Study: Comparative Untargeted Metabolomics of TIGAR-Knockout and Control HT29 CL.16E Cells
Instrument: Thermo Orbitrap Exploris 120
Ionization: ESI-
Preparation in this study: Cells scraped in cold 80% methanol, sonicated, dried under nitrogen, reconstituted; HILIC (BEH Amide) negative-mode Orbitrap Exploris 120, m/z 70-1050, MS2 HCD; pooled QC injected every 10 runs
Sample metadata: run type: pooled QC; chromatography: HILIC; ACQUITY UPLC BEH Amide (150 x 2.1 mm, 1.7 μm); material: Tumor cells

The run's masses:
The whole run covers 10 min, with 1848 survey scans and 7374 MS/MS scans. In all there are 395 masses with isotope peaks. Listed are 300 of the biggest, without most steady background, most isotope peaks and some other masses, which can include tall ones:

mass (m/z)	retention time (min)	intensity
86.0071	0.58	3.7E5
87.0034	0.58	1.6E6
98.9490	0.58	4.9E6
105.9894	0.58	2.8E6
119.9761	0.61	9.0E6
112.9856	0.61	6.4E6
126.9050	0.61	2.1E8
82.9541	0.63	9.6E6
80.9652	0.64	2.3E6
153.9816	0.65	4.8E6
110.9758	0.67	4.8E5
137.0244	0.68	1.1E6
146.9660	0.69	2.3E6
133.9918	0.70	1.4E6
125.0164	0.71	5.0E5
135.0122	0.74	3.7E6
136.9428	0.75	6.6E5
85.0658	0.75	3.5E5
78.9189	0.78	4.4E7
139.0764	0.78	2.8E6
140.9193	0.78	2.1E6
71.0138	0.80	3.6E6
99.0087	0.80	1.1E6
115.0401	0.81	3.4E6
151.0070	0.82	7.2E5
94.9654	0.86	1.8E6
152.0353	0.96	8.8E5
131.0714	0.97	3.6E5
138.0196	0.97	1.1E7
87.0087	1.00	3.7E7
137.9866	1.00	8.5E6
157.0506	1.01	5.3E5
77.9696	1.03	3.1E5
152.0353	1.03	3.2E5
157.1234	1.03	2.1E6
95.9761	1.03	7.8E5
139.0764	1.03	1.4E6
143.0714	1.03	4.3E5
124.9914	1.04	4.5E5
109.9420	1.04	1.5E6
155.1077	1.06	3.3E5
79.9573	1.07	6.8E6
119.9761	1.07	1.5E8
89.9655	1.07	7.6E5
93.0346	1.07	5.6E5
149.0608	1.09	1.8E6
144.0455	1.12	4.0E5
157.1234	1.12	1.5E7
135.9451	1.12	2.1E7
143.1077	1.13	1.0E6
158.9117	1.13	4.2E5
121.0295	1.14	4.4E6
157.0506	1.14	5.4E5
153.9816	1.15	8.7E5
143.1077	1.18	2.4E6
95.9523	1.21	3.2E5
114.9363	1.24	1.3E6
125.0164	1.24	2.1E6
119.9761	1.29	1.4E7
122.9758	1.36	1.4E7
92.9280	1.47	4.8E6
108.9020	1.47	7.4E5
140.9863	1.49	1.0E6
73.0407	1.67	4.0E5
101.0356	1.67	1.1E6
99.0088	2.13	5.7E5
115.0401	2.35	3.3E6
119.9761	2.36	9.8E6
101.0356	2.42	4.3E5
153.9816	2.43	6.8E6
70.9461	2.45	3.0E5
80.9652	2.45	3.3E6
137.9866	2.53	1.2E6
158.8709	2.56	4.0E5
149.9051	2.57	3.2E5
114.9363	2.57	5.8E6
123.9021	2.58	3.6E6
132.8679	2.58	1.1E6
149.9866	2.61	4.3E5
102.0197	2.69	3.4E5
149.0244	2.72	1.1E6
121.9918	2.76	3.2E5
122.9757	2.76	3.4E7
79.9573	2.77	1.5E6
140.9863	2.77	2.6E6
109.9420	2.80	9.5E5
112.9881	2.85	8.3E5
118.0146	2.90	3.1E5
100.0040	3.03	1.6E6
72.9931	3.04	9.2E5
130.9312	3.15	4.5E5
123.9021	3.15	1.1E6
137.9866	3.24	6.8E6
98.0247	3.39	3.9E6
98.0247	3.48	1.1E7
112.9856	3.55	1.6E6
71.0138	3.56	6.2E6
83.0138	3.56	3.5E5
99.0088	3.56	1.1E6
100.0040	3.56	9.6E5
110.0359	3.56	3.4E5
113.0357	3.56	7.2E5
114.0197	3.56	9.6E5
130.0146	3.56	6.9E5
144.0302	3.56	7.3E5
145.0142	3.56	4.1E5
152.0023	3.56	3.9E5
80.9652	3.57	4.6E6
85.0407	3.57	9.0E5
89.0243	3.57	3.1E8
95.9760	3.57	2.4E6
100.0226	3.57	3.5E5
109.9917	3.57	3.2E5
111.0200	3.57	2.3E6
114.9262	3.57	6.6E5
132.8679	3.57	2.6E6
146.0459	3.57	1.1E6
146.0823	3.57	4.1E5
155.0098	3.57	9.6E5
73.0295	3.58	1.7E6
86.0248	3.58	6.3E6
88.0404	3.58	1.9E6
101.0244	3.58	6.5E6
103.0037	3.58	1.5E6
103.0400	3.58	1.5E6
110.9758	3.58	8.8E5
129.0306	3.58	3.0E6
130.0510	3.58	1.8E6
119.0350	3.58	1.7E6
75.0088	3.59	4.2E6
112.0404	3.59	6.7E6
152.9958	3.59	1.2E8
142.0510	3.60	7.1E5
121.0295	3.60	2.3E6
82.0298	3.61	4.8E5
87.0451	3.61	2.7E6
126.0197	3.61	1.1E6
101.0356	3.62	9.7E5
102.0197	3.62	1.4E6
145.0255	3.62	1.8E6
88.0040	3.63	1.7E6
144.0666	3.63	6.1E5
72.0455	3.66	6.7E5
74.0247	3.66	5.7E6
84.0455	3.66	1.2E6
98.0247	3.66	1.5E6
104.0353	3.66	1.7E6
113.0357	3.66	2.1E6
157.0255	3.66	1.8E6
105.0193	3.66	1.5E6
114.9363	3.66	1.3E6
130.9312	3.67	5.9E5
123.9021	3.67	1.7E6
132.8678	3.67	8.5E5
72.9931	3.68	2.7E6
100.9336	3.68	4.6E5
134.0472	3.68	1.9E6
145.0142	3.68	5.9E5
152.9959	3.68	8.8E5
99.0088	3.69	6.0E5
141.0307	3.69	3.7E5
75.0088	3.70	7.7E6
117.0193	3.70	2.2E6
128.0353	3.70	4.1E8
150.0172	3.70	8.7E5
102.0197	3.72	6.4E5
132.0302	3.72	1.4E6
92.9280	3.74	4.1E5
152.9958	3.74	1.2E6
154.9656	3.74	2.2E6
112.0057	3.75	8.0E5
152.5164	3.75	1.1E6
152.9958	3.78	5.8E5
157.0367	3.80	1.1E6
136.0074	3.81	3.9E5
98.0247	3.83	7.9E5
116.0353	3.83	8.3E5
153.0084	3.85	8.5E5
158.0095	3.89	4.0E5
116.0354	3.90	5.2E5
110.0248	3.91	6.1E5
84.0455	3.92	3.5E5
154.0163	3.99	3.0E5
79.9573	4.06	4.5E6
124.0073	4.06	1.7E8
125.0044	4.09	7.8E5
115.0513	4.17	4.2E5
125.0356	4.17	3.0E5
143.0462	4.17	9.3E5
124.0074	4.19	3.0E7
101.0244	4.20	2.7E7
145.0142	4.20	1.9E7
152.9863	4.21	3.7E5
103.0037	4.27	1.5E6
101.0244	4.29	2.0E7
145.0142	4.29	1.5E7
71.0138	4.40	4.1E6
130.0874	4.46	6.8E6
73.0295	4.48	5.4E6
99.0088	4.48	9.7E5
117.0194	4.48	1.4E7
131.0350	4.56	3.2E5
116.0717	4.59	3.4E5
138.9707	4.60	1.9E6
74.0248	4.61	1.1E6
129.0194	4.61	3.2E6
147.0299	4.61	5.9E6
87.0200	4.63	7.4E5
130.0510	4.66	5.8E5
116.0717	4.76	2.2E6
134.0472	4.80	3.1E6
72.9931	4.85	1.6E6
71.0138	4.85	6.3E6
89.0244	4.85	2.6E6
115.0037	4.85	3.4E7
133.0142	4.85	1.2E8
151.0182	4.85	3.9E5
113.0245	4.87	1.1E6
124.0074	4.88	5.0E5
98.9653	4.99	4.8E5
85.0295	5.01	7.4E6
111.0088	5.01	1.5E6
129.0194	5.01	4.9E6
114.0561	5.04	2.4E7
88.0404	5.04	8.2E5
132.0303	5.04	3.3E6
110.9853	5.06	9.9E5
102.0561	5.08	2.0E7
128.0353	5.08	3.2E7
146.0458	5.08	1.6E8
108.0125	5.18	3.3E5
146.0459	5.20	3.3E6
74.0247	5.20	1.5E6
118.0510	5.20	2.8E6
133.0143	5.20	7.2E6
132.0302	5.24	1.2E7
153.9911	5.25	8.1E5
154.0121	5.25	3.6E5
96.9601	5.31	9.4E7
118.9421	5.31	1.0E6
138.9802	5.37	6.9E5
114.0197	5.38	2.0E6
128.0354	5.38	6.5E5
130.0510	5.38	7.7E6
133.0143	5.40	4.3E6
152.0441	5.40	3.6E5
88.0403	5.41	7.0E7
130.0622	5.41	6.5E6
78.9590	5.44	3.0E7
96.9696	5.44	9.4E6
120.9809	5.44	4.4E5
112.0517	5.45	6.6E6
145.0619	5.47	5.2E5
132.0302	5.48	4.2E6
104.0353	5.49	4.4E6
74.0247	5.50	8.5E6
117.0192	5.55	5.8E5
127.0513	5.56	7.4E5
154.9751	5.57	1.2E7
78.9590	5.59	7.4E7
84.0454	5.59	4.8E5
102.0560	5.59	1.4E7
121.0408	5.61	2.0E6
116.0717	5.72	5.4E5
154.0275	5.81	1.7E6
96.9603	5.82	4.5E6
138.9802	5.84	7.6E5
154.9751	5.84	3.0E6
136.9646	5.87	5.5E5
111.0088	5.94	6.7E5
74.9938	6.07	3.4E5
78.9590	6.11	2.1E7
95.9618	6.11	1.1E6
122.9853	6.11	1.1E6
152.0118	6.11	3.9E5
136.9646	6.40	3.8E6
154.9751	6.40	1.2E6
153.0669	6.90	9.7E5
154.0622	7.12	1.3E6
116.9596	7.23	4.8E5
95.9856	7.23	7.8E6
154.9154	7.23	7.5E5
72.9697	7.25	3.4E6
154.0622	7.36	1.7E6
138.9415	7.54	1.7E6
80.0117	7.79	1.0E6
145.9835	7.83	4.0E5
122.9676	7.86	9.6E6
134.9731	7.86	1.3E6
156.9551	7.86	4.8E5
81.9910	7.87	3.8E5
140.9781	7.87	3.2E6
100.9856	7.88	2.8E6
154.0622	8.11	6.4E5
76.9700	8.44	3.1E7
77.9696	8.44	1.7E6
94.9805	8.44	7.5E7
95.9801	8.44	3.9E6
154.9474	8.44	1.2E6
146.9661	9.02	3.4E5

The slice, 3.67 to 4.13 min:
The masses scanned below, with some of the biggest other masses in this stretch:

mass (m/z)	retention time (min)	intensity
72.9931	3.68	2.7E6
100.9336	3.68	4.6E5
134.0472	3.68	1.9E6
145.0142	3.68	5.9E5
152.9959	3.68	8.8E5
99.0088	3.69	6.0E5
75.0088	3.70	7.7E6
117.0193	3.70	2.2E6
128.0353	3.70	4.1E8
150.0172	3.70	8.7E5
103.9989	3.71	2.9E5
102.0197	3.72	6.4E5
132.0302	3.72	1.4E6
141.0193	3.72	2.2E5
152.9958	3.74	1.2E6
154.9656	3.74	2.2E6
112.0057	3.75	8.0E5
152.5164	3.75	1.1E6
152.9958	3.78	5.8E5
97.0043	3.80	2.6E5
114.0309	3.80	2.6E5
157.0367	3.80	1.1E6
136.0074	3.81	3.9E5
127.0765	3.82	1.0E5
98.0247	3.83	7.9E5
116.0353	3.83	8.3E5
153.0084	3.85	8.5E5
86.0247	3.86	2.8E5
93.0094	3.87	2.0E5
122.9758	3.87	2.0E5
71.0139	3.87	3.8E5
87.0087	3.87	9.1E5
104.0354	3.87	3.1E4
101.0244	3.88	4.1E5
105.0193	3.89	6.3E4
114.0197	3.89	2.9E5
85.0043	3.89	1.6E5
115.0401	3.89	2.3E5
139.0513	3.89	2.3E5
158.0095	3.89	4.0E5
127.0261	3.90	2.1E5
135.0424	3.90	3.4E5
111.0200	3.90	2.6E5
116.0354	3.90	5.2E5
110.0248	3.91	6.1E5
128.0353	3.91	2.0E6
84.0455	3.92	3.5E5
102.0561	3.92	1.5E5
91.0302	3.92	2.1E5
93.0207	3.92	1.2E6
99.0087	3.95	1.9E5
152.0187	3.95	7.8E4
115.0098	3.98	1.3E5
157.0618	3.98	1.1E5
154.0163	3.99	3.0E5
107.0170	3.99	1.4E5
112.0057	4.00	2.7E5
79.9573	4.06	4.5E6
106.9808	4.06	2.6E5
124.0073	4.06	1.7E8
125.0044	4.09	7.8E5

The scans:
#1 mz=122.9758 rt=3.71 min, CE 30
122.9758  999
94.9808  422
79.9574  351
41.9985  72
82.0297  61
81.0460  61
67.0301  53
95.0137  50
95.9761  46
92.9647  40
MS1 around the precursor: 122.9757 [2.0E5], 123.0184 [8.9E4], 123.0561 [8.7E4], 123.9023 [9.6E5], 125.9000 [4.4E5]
Ion formula C2H3O4S-; adduct and structure open. Likely class: Organic sulfonic acids and derivatives.
Peak formulas, by exact mass: m/z 92.9647 CHO3S- loss of CH2O | m/z 94.9808 CH3O3S- loss of CO | m/z 122.9758 C2H3O4S- precursor

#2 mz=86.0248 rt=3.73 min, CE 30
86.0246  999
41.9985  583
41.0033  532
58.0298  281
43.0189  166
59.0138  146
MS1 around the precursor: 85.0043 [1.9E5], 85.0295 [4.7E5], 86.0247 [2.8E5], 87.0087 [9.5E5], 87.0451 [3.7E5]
Ion formula C3H4NO2-; adduct and structure open.
Peak formulas, by exact mass: m/z 41.0033 C2HO- loss of CH3NO | m/z 41.9985 CNO- loss of C2H4O | m/z 43.0189 C2H3O- loss of HNCO | m/z 58.0298 C2H4NO- loss of CO | m/z 59.0138 C2H3O2- loss of HCN | m/z 86.0246 C3H4NO2- precursor

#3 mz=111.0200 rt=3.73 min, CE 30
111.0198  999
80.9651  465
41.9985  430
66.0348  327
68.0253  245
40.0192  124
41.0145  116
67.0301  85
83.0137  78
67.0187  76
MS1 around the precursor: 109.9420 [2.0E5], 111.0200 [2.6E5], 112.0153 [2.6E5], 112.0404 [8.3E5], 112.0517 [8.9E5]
Ion C4H3N2O2-, likely [M-H]- of C4H4N2O2; structure open. The spectrum may be mixed.

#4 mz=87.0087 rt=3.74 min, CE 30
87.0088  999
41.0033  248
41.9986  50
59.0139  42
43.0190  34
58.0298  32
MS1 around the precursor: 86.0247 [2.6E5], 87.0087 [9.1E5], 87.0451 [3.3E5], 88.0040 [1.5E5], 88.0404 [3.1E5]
Ion formula C3H3O3-; adduct and structure open.
Peak formulas, by exact mass: m/z 41.0033 C2HO- loss of CH2O2 | m/z 43.0190 C2H3O- loss of CO2 | m/z 59.0139 C2H3O2- loss of CO | m/z 87.0088 C3H3O3- precursor

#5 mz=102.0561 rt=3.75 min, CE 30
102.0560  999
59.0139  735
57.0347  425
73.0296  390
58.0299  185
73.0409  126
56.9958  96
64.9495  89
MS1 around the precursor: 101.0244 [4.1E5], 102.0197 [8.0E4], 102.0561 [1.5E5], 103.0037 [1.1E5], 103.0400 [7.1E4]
Ion formula C4H8NO2-; adduct and structure open.
Peak formulas, by exact mass: m/z 57.0347 C3H5O- loss of CH3NO | m/z 58.0299 C2H4NO- loss of C2H4O | m/z 59.0139 C2H3O2- loss of C2H5N | m/z 73.0296 C3H5O2- loss of CH3N | m/z 102.0560 C4H8NO2- precursor

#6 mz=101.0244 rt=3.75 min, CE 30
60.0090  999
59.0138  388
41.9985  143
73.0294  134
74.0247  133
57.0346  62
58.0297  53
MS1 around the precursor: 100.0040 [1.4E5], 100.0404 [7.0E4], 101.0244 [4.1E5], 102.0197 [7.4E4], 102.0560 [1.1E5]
Ion formula C4H5O3-; adduct and structure open. Much of the strong signal is not assigned to this ion.

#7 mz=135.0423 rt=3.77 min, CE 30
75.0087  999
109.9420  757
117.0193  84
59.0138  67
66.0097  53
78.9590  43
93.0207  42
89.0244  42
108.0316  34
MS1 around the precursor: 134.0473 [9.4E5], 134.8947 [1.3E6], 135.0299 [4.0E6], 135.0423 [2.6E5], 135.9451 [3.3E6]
Best ion formula, uncertain: C4H3N6-. The call may need more than this one scan. The spectrum may be mixed.

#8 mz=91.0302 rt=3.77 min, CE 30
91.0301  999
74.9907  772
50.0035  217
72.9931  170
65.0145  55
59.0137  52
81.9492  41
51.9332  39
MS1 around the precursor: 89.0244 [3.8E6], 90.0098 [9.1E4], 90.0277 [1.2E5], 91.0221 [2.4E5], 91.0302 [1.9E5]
No annotation. The spectrum may be mixed.

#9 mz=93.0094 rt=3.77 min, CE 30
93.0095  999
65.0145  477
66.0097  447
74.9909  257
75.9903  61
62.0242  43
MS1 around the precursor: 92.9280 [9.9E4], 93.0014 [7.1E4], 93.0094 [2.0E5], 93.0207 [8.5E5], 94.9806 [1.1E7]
Ion C4HN2O-, likely [M-H]- of C4H2N2O; structure open. The spectrum may be mixed.

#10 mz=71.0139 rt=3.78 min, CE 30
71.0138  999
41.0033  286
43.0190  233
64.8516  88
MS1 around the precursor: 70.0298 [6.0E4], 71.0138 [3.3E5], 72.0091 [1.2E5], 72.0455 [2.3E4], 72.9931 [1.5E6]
Ion C3H3O2-, likely [M-H]- of C3H4O2; structure open.
Possible structures for C3H4O2 [M-H]- (probability): 36% Acrylic acid, C=CC(=O)O | 64% other
Peak formulas, by exact mass: m/z 41.0033 C2HO- loss of CH2O | m/z 43.0190 C2H3O- loss of CO | m/z 71.0138 C3H3O2- precursor

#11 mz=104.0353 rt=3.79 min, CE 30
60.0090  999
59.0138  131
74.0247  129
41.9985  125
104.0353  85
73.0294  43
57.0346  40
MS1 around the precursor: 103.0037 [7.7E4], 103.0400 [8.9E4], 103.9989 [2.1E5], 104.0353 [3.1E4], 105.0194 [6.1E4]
Ion C3H6NO3-, likely [M-H]- of C3H7NO3; structure open.
Peak formulas, by exact mass: m/z 41.9985 CNO- loss of C2H6O2 | m/z 59.0138 C2H3O2- loss of CH3NO | m/z 60.0090 CH2NO2- loss of C2H4O | m/z 74.0247 C2H4NO2- loss of CH2O | m/z 104.0353 C3H6NO3- precursor

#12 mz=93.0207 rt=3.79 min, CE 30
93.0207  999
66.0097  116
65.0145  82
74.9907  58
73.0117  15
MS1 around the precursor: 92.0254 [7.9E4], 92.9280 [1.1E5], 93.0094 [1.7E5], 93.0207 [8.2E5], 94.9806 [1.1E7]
Ion C3HN4-, likely [M-H]- of C3H2N4; structure open.

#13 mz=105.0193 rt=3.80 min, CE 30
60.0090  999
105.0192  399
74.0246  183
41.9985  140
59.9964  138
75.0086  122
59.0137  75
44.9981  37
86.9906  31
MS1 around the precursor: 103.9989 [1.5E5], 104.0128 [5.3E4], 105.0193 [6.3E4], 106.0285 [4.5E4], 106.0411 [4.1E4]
Ion formula C3H5O4-; adduct and structure open. Much of the strong signal is not assigned to this ion.

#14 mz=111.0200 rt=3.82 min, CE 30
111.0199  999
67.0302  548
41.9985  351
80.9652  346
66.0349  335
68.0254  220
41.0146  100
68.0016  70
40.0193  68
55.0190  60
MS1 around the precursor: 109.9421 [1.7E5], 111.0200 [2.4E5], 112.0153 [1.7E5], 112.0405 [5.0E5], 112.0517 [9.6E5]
Ion C4H3N2O2-, likely [M-H]- of C4H4N2O2; structure open.
Possible structures for C4H4N2O2 [M-H]- (probability): 22% Uracil, O=c1cc[nH]c(=O)[nH]1 | 8% 5-methylimidazole-2,4-dione, CC1=NC(=O)NC1=O | 70% other
Peak formulas, by exact mass: m/z 40.0193 C2H2N- loss of C2HNO2 | m/z 41.9985 CNO- loss of C3H3NO | m/z 55.0190 C3H3O- loss of CN2O | m/z 67.0302 C3H3N2- loss of CO2 | m/z 68.0016 C2N2O-• | m/z 111.0199 C4H3N2O2- precursor

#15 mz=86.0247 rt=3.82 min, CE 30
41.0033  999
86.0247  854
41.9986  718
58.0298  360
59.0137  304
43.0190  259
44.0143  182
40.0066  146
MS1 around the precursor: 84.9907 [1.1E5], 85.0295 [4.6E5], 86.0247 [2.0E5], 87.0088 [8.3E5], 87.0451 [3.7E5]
Ion formula C3H4NO2-; adduct and structure open.
Peak formulas, by exact mass: m/z 41.0033 C2HO- loss of CH3NO | m/z 41.9986 CNO- loss of C2H4O | m/z 43.0190 C2H3O- loss of HNCO | m/z 44.0143 CH2NO- loss of C2H2O | m/z 58.0298 C2H4NO- loss of CO | m/z 59.0137 C2H3O2- loss of HCN | m/z 86.0247 C3H4NO2- precursor

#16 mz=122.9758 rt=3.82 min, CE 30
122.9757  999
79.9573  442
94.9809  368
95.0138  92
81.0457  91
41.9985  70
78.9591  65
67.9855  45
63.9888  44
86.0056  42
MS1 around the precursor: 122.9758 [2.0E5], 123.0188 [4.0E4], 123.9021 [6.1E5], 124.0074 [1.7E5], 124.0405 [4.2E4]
Ion formula C2H3O4S-; adduct and structure open.
Peak formulas, by exact mass: m/z 94.9809 CH3O3S- loss of CO | m/z 122.9757 C2H3O4S- precursor

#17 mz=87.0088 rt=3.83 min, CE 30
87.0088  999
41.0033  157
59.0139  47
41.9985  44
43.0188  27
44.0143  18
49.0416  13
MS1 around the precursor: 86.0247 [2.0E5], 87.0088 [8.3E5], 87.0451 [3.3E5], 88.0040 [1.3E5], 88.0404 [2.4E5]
Ion formula C3H3O3-; adduct and structure open.
Peak formulas, by exact mass: m/z 41.0033 C2HO- loss of CH2O2 | m/z 43.0188 C2H3O- loss of CO2 | m/z 59.0139 C2H3O2- loss of CO | m/z 87.0088 C3H3O3- precursor

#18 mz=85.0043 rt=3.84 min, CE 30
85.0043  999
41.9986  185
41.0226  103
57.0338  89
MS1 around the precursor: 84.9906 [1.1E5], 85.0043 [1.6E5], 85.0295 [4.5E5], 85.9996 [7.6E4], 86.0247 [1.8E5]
Ion formula C2HN2O2-; adduct and structure open. The spectrum may be mixed.

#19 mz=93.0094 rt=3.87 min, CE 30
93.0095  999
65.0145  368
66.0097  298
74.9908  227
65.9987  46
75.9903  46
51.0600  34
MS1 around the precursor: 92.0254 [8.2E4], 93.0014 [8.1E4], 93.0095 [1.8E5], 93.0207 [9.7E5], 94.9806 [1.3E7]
Ion C4HN2O-, likely [M-H]- of C4H2N2O; structure open. The spectrum may be mixed.

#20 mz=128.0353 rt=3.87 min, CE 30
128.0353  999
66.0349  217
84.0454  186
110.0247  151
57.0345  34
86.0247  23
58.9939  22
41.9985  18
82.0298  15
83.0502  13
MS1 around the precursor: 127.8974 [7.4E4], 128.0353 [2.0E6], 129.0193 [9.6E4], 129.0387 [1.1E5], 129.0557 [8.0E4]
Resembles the [M-H]- spectrum of 4-hydroxyproline (O=C(O)C1CC(O)CN1, m/z 130.0510); the precursor differs by -H2. 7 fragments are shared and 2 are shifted. Formula C5H7NO3, [M-H]-. The scaffold is a hypothesis.
Peak formulas, by exact mass: m/z 57.0345 C3H5O- loss of C2HNO2 | m/z 66.0349 C4H4N- loss of CH2O3 | m/z 82.0298 C4H4NO- loss of CH2O2 | m/z 84.0454 C4H6NO- loss of CO2 | m/z 86.0247 C3H4NO2- loss of C2H2O | m/z 110.0247 C5H4NO2- loss of H2O | m/z 128.0353 C5H6NO3- precursor

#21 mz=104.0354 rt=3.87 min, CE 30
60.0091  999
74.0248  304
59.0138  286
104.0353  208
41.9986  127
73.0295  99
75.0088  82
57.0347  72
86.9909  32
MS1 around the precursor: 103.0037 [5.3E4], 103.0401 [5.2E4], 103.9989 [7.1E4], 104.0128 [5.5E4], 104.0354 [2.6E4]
Ion C3H6NO3-, likely [M-H]- of C3H7NO3; structure open.
Possible structures for C3H7NO3 [M-H]- (probability): 15% 2-nitro-1-propanol, CC(CO)[N+](=O)[O-] | 10% SERINE, NC(CO)C(=O)O | 3% 3-Nitropropanol, O=[N+]([O-])CCCO | 3% N,N-bis(hydroxymethyl)formamide, O=CN(CO)CO | 69% other
Peak formulas, by exact mass: m/z 41.9986 CNO- loss of C2H6O2 | m/z 59.0138 C2H3O2- loss of CH3NO | m/z 60.0091 CH2NO2- loss of C2H4O | m/z 74.0248 C2H4NO2- loss of CH2O | m/z 75.0088 C2H3O3- loss of CH3N | m/z 104.0353 C3H6NO3- precursor

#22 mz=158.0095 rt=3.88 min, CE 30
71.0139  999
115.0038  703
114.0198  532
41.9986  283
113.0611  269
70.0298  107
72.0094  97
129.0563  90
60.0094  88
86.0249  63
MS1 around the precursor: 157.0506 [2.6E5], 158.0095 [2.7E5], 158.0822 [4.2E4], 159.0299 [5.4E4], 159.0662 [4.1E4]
Ion C5H4NO5-, likely [M-H]- of C5H5NO5; structure open. Likely class: Carboxylic acids and derivatives.
Possible structures for C5H5NO5 [M-H]- (probability): 14% 2-(2,5-dioxo-1,3-oxazolidin-4-yl)acetic acid, O=C(O)CC1NC(=O)OC1=O | 13% O=C1CC(C(=O)O)NC(=O)O1 (in silico) | 10% 2-isocyanatobutanedioic acid, O=C=NC(CC(=O)O)C(=O)O | 5% [(3S)-2,5-dioxooxolan-3-yl]carbamic acid, O=C(O)NC1CC(=O)OC1=O | 4% 5-amino-1,3-dioxepane-2,4,7-trione, NC1CC(=O)OC(=O)OC1=O | 54% other
Peak formulas, by exact mass: m/z 41.9986 CNO- | m/z 60.0094 CH2NO2- loss of C4H2O3 | m/z 70.0298 C3H4NO- loss of C2O4 | m/z 71.0139 C3H3O2- loss of C2HNO3 | m/z 72.0094 C2H2NO2- loss of C3H2O3 | m/z 86.0249 C3H4NO2- loss of C2O3 | m/z 114.0198 C4H4NO3- loss of CO2 | m/z 115.0038 C4H3O4- loss of HNCO

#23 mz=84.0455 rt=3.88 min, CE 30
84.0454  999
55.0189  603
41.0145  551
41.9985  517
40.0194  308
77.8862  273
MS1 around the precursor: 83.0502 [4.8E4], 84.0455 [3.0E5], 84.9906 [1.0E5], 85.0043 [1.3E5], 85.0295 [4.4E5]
Ion C4H6NO-, likely [M-H]- of C4H7NO; structure open.
Peak formulas, by exact mass: m/z 40.0194 C2H2N- loss of C2H4O | m/z 41.9985 CNO- loss of C3H6 | m/z 55.0189 C3H3O- loss of CH3N | m/z 84.0454 C4H6NO- precursor

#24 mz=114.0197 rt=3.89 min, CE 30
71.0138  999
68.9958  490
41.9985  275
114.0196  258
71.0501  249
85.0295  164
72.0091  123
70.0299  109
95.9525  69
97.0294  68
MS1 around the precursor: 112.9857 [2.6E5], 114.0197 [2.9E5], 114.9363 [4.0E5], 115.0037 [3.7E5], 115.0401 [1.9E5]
Ion formula C4H4NO3-; adduct and structure open.
Peak formulas, by exact mass: m/z 41.9985 CNO- loss of C3H4O2 | m/z 70.0299 C3H4NO- loss of CO2 | m/z 71.0138 C3H3O2- loss of HNCO | m/z 72.0091 C2H2NO2- loss of C2H2O | m/z 114.0196 C4H4NO3- precursor

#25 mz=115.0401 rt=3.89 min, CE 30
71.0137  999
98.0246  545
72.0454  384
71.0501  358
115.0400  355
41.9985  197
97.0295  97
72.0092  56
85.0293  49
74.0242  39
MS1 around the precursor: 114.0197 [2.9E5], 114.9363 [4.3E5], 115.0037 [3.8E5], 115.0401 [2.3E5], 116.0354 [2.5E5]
Ion C5H7O3-, likely [M-H]- of C5H8O3; structure open.
Peak formulas, by exact mass: m/z 71.0137 C3H3O2- loss of C2H4O | m/z 71.0501 C4H7O- loss of CO2 | m/z 85.0293 C4H5O2- loss of CH2O | m/z 97.0295 C5H5O2- loss of H2O | m/z 115.0400 C5H7O3- precursor

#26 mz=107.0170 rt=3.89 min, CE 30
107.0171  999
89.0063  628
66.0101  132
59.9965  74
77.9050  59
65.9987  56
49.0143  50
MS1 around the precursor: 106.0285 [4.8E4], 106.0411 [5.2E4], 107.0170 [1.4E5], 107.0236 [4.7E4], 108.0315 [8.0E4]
Losses from the precursor: H2O to 89.0063. Candidate ion formulas, none certain: C3H7O2S-, score 0.63. Top candidate: [M-H]- of C3H8O2S.

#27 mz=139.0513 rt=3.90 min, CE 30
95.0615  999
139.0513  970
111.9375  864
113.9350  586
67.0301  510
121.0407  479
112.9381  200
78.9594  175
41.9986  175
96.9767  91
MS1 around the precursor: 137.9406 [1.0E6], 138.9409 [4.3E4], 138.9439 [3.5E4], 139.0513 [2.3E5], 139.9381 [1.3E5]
[M-H]- of C6H8N2O2, probably imidazole propionate, O=C(O)CCc1c[nH]cn1.
Possible structures for C6H8N2O2 [M-H]- (probability): 87% imidazole propionate, O=C(O)CCc1c[nH]cn1 | 13% other
Peak formulas, by exact mass: m/z 41.9986 CNO- loss of C5H7NO | m/z 67.0301 C3H3N2- loss of C3H4O2 | m/z 95.0615 C5H7N2- loss of CO2 | m/z 121.0407 C6H5N2O- loss of H2O | m/z 139.0513 C6H7N2O2- precursor

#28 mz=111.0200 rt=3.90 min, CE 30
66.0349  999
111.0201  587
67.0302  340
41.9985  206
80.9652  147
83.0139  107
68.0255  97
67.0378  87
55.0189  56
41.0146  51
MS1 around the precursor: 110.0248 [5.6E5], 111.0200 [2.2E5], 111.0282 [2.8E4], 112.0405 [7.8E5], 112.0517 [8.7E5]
Ion C4H3N2O2-, likely [M-H]- of C4H4N2O2; structure open. The spectrum may be mixed.

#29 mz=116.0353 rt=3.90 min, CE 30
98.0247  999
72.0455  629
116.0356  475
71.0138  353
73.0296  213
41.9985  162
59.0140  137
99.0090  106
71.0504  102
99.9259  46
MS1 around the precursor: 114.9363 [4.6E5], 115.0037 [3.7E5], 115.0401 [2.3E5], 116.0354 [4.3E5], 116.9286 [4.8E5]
Ion formula C4H6NO3-; adduct and structure open.
Peak formulas, by exact mass: m/z 41.9985 CNO- loss of C3H6O2 | m/z 59.0140 C2H3O2- loss of C2H3NO | m/z 71.0138 C3H3O2- loss of CH3NO | m/z 72.0455 C3H6NO- loss of CO2 | m/z 73.0296 C3H5O2- loss of HNCO | m/z 98.0247 C4H4NO2- loss of H2O | m/z 99.0090 C4H3O3- loss of NH3 | m/z 116.0356 C4H6NO3- precursor

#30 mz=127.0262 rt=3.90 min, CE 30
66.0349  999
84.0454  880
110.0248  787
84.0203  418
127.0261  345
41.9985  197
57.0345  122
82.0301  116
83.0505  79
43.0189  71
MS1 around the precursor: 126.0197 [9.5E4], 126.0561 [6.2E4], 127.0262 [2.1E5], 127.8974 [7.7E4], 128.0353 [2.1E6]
Losses from the precursor: HNCO to 84.0203. Fragments with one fitting formula: 110.0248 C5H4NO2-, 82.0301 C4H4NO-, 66.0349 C4H4N-, 57.0345 C3H5O-.

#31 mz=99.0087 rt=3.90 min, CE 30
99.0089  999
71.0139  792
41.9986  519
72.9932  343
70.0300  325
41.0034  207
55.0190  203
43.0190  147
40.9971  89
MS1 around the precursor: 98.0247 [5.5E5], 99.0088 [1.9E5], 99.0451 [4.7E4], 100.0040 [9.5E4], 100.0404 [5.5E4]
Ion C4H3O3-, likely [M-H]- of C4H4O3; structure open. The spectrum may be mixed.
Possible structures for C4H4O3 [M-H]- (probability): 7% 4-hydroxy-2-oxobut-3-enal, O=CC(=O)C=CO | 5% oxolane-3,4-dione, O=C1COCC1=O | 5% 2-hydroxyfuran-3-one, O=C1C=COC1O | 83% other
Peak formulas, by exact mass: m/z 41.0034 C2HO- loss of C2H2O2 | m/z 43.0190 C2H3O- loss of C2O2 | m/z 55.0190 C3H3O- loss of CO2 | m/z 71.0139 C3H3O2- loss of CO | m/z 72.9932 C2HO3- loss of C2H2 | m/z 99.0089 C4H3O3- precursor

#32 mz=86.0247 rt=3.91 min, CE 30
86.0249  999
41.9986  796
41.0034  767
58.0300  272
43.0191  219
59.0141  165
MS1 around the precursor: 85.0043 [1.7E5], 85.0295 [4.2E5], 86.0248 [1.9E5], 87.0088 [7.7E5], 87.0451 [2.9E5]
Ion formula C3H4NO2-; adduct and structure open.
Peak formulas, by exact mass: m/z 41.0034 C2HO- loss of CH3NO | m/z 41.9986 CNO- loss of C2H4O | m/z 43.0191 C2H3O- loss of HNCO | m/z 58.0300 C2H4NO- loss of CO | m/z 59.0141 C2H3O2- loss of HCN | m/z 86.0249 C3H4NO2- precursor

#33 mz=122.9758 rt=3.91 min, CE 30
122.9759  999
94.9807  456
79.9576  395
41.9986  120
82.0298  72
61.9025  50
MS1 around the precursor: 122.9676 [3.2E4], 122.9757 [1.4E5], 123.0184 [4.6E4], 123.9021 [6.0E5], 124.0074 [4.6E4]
Ion formula C2H3O4S-; adduct and structure open.
Peak formulas, by exact mass: m/z 94.9807 CH3O3S- loss of CO | m/z 122.9759 C2H3O4S- precursor

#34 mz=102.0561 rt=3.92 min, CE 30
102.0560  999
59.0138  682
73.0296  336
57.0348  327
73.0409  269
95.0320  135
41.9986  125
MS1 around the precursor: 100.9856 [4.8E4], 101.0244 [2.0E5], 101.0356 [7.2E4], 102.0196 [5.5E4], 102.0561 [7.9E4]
Ion C4H8NO2-, likely [M-H]- of C4H9NO2; structure open.
Possible structures for C4H9NO2 [M-H]- (probability): 44% gamma-Aminobutyric acid, NCCCC(=O)O | 56% other
Peak formulas, by exact mass: m/z 41.9986 CNO- loss of C3H8O | m/z 57.0348 C3H5O- loss of CH3NO | m/z 59.0138 C2H3O2- loss of C2H5N | m/z 73.0296 C3H5O2- loss of CH3N | m/z 102.0560 C4H8NO2- precursor

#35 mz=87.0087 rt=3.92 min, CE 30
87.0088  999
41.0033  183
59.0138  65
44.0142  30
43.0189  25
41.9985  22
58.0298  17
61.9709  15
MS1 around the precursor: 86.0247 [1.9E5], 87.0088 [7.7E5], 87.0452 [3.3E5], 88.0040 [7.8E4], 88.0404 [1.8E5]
Ion formula C3H3O3-; adduct and structure open.
Peak formulas, by exact mass: m/z 41.0033 C2HO- loss of CH2O2 | m/z 43.0189 C2H3O- loss of CO2 | m/z 59.0138 C2H3O2- loss of CO | m/z 87.0088 C3H3O3- precursor

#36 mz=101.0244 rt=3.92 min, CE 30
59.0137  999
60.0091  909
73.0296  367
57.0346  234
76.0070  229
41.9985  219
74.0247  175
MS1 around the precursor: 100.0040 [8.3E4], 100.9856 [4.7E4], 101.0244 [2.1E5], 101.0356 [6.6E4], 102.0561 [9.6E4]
Ion formula C4H5O3-; adduct and structure open.
Peak formulas, by exact mass: m/z 57.0346 C3H5O- loss of CO2 | m/z 59.0137 C2H3O2- loss of C2H2O | m/z 73.0296 C3H5O2- loss of CO

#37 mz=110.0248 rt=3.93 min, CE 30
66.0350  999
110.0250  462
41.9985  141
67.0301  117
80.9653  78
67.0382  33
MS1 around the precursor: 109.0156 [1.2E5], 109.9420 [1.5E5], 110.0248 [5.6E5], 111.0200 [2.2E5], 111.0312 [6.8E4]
Ion C5H4NO2-, likely [M-H]- of C5H5NO2; structure open.
Possible structures for C5H5NO2 [M-H]- (probability): 14% 3-methylpyrrole-2,5-dione, CC1=CC(=O)NC1=O | 10% Pyrrole-2-carboxylic acid, O=C(O)c1ccc[nH]1 | 7% 2,3-Dihydroxypyridine, Oc1cccnc1O | 69% other
Peak formulas, by exact mass: m/z 41.9985 CNO- loss of C4H4O | m/z 66.0350 C4H4N- loss of CO2 | m/z 110.0250 C5H4NO2- precursor

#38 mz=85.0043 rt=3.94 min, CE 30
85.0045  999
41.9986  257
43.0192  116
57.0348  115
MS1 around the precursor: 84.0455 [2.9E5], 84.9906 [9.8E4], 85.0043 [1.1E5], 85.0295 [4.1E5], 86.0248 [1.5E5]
Ion formula C2HN2O2-; adduct and structure open.
Peak formulas, by exact mass: m/z 41.9986 CNO- loss of HNCO | m/z 85.0045 C2HN2O2- precursor

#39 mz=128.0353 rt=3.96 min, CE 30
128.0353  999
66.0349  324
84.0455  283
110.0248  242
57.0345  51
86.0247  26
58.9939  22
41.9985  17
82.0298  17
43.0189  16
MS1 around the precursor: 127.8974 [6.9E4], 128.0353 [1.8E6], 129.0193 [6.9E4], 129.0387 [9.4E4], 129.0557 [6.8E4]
Level 3: related to the [M-H]- ion of 4-hydroxyproline, O=C(O)C1CC(O)CN1, with -H2 (-2.0157 Da). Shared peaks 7, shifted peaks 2. Formula C5H7NO3, [M-H]-. Treat the relationship as a lead only.
Peak formulas, by exact mass: m/z 57.0345 C3H5O- loss of C2HNO2 | m/z 66.0349 C4H4N- loss of CH2O3 | m/z 82.0298 C4H4NO- loss of CH2O2 | m/z 84.0455 C4H6NO- loss of CO2 | m/z 86.0247 C3H4NO2- loss of C2H2O | m/z 110.0248 C5H4NO2- loss of H2O | m/z 128.0353 C5H6NO3- precursor

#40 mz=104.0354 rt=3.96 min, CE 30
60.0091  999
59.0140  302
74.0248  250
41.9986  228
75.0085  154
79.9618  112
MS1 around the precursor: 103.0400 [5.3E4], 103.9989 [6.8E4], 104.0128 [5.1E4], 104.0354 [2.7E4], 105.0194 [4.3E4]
Ion C3H6NO3-, likely [M-H]- of C3H7NO3; structure open.
Peak formulas, by exact mass: m/z 41.9986 CNO- loss of C2H6O2 | m/z 59.0140 C2H3O2- loss of CH3NO | m/z 60.0091 CH2NO2- loss of C2H4O | m/z 74.0248 C2H4NO2- loss of CH2O | m/z 75.0085 C2H3O3- loss of CH3N

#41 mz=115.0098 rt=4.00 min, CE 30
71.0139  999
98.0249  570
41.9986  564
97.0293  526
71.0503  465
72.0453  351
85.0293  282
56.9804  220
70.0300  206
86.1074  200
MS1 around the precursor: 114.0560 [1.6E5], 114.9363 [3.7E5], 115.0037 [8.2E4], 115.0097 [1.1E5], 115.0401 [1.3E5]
Fragments with one fitting formula: 70.0300 C3H4NO-. The spectrum may be mixed.

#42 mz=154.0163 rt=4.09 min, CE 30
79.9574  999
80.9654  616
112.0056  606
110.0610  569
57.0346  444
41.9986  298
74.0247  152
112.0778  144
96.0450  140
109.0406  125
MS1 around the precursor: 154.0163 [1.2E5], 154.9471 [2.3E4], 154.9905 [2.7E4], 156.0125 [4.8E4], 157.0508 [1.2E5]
Losses from the precursor: C2H2O to 112.0056. Fragments with one fitting formula: 74.0247 C2H4NO2-, 57.0346 C3H5O-. Often a marker: 74.0247 (glycinate); isomers are possible.

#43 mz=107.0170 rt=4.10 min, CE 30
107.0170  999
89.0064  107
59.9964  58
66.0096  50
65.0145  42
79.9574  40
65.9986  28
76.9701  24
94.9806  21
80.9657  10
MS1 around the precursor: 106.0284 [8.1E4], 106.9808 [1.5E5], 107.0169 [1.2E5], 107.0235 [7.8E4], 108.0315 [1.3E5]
Losses from the precursor: H2O to 89.0064. The spectrum may be mixed.

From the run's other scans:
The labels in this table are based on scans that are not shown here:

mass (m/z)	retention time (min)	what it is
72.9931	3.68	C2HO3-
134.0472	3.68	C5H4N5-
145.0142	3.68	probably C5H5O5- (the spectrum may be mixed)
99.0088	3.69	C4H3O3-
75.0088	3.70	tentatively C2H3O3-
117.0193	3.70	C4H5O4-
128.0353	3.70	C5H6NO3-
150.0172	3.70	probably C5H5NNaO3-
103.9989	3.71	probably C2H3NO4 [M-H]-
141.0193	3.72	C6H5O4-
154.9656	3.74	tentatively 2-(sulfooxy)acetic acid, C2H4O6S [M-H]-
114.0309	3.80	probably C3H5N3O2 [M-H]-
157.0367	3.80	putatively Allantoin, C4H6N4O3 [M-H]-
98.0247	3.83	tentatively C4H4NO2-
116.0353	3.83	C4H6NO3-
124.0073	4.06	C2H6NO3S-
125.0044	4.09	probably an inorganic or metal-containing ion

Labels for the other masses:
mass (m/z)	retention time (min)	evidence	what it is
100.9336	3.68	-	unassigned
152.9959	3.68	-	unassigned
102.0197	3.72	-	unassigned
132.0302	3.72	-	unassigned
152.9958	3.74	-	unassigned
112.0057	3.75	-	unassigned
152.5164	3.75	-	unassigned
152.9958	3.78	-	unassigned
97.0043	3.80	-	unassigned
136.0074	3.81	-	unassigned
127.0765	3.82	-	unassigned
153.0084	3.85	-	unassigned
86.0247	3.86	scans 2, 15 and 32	C3H4NO2-
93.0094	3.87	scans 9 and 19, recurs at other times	probably C4H2N2O [M-H]- (the spectrum may be mixed) (perhaps background, or a peak's tail)
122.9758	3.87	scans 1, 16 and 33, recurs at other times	C2H3O4S- (perhaps background, or a peak's tail)
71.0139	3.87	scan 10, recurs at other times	probably C3H4O2 [M-H]- (perhaps background, or a peak's tail)
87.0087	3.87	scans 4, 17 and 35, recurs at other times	C3H3O3- (perhaps background, or a peak's tail)
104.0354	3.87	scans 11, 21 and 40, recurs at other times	probably C3H7NO3 [M-H]- (perhaps background, or a peak's tail)
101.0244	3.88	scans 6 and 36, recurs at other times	probably C4H5O3- (the spectrum may be mixed) (perhaps background, or a peak's tail)
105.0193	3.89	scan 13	probably C3H5O4- (the spectrum may be mixed)
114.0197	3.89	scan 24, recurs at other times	C4H4NO3- (perhaps background, or a peak's tail)
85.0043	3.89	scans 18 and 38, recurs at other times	probably C2HN2O2- (the spectrum may be mixed) (perhaps background, or a peak's tail)
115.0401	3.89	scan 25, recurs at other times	probably C5H8O3 [M-H]- (perhaps background, or a peak's tail)
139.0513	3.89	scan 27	likely imidazole propionate, C6H8N2O2 [M-H]-
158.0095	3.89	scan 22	probably C5H5NO5 [M-H]-
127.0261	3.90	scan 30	unassigned
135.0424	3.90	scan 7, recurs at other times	tentatively C4H3N6- (the spectrum may be mixed) (perhaps background, or a peak's tail)
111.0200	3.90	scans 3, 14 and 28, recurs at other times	probably C4H4N2O2 [M-H]- (the spectrum may be mixed) (perhaps background, or a peak's tail)
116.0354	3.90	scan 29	C4H6NO3-
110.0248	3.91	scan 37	probably C5H5NO2 [M-H]-
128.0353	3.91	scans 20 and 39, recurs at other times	probably C5H7NO3 [M-H]- (perhaps background, or a peak's tail)
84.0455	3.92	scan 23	probably C4H7NO [M-H]-
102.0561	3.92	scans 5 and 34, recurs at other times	probably C4H9NO2 [M-H]- (perhaps background, or a peak's tail)
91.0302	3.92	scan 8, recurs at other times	unassigned (perhaps background, or a peak's tail)
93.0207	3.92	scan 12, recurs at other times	probably C3H2N4 [M-H]- (perhaps background, or a peak's tail)
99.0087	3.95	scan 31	probably C4H4O3 [M-H]- (the spectrum may be mixed)
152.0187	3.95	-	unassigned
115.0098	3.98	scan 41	unassigned
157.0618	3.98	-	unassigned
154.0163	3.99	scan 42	unassigned
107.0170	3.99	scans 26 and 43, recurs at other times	unassigned (perhaps background, or a peak's tail)
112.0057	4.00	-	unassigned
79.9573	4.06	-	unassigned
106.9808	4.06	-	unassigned